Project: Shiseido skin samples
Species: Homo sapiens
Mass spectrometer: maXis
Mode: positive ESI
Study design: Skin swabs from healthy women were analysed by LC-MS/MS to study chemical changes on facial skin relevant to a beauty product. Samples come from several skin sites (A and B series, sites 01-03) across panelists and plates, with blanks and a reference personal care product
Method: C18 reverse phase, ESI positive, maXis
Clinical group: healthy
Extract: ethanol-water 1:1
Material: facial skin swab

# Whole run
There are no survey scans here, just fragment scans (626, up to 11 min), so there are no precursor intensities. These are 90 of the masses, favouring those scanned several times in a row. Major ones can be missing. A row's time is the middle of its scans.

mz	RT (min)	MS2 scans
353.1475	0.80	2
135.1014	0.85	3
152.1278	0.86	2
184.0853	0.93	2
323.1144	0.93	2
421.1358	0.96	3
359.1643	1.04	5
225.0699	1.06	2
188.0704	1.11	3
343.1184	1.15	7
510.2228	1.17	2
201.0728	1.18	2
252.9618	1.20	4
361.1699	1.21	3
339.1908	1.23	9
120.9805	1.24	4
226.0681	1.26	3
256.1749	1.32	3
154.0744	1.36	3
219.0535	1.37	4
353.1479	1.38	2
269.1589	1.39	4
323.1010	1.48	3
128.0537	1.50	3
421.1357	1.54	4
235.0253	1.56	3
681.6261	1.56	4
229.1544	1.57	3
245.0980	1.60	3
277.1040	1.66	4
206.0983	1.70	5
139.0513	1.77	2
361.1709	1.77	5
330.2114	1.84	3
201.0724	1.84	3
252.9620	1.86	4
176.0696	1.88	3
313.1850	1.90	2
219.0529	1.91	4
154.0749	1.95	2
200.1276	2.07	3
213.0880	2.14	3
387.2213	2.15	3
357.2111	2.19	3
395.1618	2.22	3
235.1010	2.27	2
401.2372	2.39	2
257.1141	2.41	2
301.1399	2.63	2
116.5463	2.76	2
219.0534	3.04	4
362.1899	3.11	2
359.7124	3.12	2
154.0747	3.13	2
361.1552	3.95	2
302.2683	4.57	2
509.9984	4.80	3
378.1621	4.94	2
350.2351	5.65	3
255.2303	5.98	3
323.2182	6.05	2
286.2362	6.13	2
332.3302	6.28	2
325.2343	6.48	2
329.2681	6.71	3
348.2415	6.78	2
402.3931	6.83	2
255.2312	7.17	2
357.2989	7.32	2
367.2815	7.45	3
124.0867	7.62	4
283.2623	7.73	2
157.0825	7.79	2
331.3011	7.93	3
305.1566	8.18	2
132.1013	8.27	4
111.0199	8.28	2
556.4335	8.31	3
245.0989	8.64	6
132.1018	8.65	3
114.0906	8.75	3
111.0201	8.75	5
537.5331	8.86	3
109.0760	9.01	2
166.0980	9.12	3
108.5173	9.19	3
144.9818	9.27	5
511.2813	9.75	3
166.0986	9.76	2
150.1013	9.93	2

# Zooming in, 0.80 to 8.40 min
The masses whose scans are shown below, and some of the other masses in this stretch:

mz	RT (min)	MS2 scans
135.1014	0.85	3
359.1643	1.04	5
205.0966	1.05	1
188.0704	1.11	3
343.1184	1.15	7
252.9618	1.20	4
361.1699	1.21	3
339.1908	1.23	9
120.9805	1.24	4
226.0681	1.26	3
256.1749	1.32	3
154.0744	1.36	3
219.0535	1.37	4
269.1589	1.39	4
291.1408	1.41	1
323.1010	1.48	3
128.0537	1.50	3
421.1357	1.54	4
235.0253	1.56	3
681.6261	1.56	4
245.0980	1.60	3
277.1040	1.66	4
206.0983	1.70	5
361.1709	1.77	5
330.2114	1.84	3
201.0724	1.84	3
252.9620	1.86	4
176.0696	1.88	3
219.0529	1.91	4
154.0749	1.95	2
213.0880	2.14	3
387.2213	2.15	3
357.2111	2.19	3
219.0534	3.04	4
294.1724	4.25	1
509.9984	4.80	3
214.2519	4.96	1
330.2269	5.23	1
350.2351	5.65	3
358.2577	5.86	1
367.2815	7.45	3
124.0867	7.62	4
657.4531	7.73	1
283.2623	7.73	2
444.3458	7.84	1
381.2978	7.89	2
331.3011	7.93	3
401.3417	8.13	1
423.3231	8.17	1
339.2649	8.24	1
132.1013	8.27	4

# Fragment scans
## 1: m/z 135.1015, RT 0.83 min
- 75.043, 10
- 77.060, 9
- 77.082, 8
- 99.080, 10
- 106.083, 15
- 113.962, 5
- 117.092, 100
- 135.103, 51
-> Likely formula C6H14O3 ([M+H]+, ion C6H15O3+).
Annotated peaks: 135.103 C6H15O3+ precursor; 117.092 C6H13O2+ (H2O lost); 99.080 C6H11O+ (2 H2O lost); 77.060 C3H9O2+ (C3H6O lost); 75.043 C3H7O2+ (C3H8O lost)
Structure candidates for C6H14O3 [M+H]+, most likely first: Trimethylolpropane, CCC(CO)(CO)CO 16%; 1,1'-oxydi-2-propanol, CC(O)COCC(C)O 5%; none of these 79%

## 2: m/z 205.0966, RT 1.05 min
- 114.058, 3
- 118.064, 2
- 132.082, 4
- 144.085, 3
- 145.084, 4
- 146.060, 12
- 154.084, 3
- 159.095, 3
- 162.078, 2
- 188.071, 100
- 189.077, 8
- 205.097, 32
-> Neutral formula C11H12N2O2 ([M+H]+); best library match Tryptophan, SMILES NC(Cc1c[nH]c2ccccc12)C(=O)O. Ambiguous: O=C(O)CNCc1c[nH]c2ccccc12 fits too.
Annotated peaks: 205.097 C11H13N2O2+ precursor; 188.071 C11H10NO2+ (NH3 lost); 146.060 C9H8NO+ (C2H5NO lost); 132.082 C9H10N+ (C2H3NO2 lost); 118.064 C8H8N+ (C3H5NO2 lost)

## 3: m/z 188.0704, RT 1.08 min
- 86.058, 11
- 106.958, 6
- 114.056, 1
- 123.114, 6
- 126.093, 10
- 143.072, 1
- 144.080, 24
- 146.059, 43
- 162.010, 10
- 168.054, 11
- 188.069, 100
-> Elutes with scan 2, and the two masses fit one molecule, C11H12N2O2, as [M+H]+ there and [M+H-NH3]+ here. The ion is then C11H10NO2+.
Annotated peaks: 188.069 C11H10NO2+ precursor; 146.059 C9H8NO+ (C2H2O lost); 144.080 C10H10N+ (CO2 lost)

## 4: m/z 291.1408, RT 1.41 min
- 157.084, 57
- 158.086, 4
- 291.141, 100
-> Likely formula C11H24O7 ([M+Na]+, ion C11H24NaO7+). Another ion of the same compound would help confirm this.
Annotated peaks: 291.141 C11H24NaO7+ precursor; 157.084 C6H14NaO3+

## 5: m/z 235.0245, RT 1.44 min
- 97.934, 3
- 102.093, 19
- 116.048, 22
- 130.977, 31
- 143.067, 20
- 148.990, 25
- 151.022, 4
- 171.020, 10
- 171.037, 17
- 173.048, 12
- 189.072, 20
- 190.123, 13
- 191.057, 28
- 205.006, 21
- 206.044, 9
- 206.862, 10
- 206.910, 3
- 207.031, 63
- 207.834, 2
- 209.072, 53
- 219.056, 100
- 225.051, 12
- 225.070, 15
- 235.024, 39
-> Losses from the precursor: CO to 207.031. Formula: undetermined. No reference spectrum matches.

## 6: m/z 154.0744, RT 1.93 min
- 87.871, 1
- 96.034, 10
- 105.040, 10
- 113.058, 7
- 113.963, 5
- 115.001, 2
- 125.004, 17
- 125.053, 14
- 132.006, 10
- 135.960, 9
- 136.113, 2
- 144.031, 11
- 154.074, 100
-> Formula: undetermined. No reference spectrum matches.

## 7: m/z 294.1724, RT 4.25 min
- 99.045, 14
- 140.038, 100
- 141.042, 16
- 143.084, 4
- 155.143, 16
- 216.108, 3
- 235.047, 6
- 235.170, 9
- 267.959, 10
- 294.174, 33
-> Formula candidates: C13H28NO4S+, score 0.19. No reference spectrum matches.

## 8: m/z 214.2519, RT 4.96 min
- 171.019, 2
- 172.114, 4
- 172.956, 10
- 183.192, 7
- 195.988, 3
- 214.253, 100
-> Best ion formula, uncertain: C14H32N+.

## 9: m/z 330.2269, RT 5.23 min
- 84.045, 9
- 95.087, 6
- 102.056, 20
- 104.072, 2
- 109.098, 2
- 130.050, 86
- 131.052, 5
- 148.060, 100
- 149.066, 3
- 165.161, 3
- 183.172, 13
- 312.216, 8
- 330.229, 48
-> [M+H]+ of glutamate dodecanoic acid (C17H31NO5); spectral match. CCCCCCCCCCCC(=O)NC(CCC(=O)O)C(=O)O Chain, branch and double-bond positions are not determined.
Annotated peaks: 330.229 C17H32NO5+ precursor; 312.216 C17H30NO4+ (H2O lost); 148.060 C5H10NO4+; 130.050 C5H8NO3+; 102.056 C4H8NO2+; 95.087 C7H11+; 84.045 C4H6NO+

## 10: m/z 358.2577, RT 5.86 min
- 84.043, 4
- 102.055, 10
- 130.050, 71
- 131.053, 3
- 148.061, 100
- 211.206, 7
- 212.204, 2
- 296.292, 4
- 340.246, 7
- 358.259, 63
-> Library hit: CCCCCCCCCCCCCC(=O)NC(CCC(=O)O)C(=O)O; C19H35NO5; [M+H]+. Chain isomers are possible.
Annotated peaks: 358.259 C19H36NO5+ precursor; 340.246 C19H34NO4+ (H2O lost); 211.206 C14H27O+; 148.061 C5H10NO4+; 130.050 C5H8NO3+; 102.055 C4H8NO2+; 84.043 C4H6NO+

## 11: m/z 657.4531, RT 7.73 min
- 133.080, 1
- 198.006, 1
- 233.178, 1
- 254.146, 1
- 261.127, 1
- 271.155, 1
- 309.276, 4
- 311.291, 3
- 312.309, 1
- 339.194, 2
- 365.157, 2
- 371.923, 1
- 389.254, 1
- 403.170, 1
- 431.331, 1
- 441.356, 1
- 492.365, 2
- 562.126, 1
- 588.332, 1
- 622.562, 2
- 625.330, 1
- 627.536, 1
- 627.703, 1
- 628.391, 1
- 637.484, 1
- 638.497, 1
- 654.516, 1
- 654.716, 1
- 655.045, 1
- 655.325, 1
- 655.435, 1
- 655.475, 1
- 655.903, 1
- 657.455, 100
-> Best ion formula, uncertain: C34H66NaO10+. Another ion of the same compound would help confirm this.

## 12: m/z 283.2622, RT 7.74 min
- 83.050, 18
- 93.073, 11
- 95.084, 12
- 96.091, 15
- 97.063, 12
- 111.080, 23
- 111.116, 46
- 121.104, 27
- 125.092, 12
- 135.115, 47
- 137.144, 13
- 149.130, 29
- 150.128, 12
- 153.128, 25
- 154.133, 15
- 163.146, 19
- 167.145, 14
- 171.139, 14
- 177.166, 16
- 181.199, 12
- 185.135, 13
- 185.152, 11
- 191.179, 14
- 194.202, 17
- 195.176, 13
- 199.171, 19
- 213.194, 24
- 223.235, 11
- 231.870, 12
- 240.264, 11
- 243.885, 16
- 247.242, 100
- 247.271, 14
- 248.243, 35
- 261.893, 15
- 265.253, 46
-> Ion formula C18H35O2+; adduct and structure open. Much of the strong signal is not assigned to this ion.

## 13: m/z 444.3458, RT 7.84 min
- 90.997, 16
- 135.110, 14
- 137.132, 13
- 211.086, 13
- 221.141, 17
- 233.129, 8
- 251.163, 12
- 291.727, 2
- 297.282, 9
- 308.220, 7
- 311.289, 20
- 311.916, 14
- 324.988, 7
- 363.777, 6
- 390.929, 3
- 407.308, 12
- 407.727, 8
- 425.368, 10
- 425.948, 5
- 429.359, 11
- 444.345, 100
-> Best ion formula, uncertain: C28H46NO3+. This scan alone may not settle the call.

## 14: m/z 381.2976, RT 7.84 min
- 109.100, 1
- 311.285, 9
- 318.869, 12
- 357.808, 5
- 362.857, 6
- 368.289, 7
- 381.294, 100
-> Ion formula C21H42NaO4+; adduct and structure open. Another ion of the same compound would help confirm this.

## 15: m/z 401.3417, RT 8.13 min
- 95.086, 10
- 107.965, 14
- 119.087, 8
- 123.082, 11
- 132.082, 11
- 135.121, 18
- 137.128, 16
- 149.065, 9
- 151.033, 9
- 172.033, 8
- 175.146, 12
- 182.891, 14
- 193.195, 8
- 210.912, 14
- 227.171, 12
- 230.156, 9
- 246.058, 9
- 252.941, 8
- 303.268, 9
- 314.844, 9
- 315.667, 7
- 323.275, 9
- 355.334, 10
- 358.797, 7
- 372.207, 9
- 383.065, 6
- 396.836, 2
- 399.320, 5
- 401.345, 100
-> Best ion formula, uncertain: C27H45O2+.

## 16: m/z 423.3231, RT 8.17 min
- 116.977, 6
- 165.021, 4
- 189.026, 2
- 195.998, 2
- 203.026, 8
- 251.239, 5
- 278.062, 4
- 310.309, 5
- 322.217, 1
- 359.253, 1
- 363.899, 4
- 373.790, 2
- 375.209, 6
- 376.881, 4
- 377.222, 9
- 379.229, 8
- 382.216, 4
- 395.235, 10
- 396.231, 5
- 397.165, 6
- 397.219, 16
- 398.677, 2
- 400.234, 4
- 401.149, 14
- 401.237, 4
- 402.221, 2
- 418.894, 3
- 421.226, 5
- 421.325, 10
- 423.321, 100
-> Best ion formula, uncertain: C27H44NaO2+. Another ion of the same compound would help confirm this.

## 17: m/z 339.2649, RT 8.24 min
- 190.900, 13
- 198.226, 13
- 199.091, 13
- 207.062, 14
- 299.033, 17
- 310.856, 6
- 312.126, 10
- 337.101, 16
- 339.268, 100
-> Best ion formula, uncertain: C22H36NaO+. Another ion of the same compound would help confirm this.

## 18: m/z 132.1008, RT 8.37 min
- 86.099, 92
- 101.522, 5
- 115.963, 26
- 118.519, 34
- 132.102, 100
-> Ion formula C6H14NO2+; adduct and structure open. This scan alone may not settle the call.

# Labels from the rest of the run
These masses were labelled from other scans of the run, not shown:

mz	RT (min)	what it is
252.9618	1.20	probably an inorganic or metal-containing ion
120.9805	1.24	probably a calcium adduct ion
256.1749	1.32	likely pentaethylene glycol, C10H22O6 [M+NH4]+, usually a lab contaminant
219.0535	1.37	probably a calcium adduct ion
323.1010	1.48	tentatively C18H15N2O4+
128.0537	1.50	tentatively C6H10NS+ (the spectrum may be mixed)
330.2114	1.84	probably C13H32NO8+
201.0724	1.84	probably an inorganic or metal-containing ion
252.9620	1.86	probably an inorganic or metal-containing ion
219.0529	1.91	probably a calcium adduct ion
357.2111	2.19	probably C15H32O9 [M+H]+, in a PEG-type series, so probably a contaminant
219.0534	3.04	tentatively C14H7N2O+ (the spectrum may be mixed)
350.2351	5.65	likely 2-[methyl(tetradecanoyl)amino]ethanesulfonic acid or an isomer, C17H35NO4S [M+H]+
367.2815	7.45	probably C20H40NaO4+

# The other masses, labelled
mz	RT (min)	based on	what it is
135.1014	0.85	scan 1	probably C6H14O3 [M+H]+
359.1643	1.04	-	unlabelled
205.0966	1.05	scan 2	putatively Tryptophan or an isomer, C11H12N2O2 [M+H]+
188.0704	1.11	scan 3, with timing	probably [M+H-NH3]+ of the molecule that gives 205.0966 (putatively Tryptophan or an isomer)
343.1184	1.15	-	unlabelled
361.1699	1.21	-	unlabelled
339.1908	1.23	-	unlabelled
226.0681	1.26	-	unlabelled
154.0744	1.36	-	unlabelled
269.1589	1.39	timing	probably [M+H]+ of the molecule that gives 291.1408 (C11H24O7)
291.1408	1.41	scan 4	probably C11H24O7 [M+Na]+
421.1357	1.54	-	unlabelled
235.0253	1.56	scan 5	unlabelled
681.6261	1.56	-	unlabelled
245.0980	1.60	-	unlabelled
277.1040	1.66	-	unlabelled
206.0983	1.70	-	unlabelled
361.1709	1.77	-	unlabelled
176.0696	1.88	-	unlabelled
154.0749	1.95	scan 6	unlabelled
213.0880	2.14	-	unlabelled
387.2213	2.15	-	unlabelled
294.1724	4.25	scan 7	unlabelled
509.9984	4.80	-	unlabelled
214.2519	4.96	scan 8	tentatively C14H32N+
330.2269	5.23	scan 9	putatively glutamate dodecanoic acid or an isomer, C17H31NO5 [M+H]+
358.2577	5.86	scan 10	putatively CCCCCCCCCCCCCC(=O)NC(CCC(=O)O)C(=O)O or an isomer, C19H35NO5 [M+H]+
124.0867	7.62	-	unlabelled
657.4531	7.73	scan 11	tentatively C34H66NaO10+
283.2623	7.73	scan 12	probably C18H35O2+ (the spectrum may be mixed)
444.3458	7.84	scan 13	tentatively C28H46NO3+
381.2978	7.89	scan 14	probably C21H42NaO4+
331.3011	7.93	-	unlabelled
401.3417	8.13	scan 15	tentatively C27H45O2+
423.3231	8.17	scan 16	tentatively C27H44NaO2+
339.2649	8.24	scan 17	tentatively C22H36NaO+
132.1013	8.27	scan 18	probably C6H14NO2+

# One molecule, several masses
- At 1.05 min, 2 masses probably come from one molecule, putatively Tryptophan or an isomer (C11H12N2O2): 205.0966 [M+H]+ and 188.0704 [M+H-NH3]+.
- At 1.41 min, 2 masses probably come from one molecule, C11H24O7: 291.1408 [M+Na]+ and 269.1589 [M+H]+.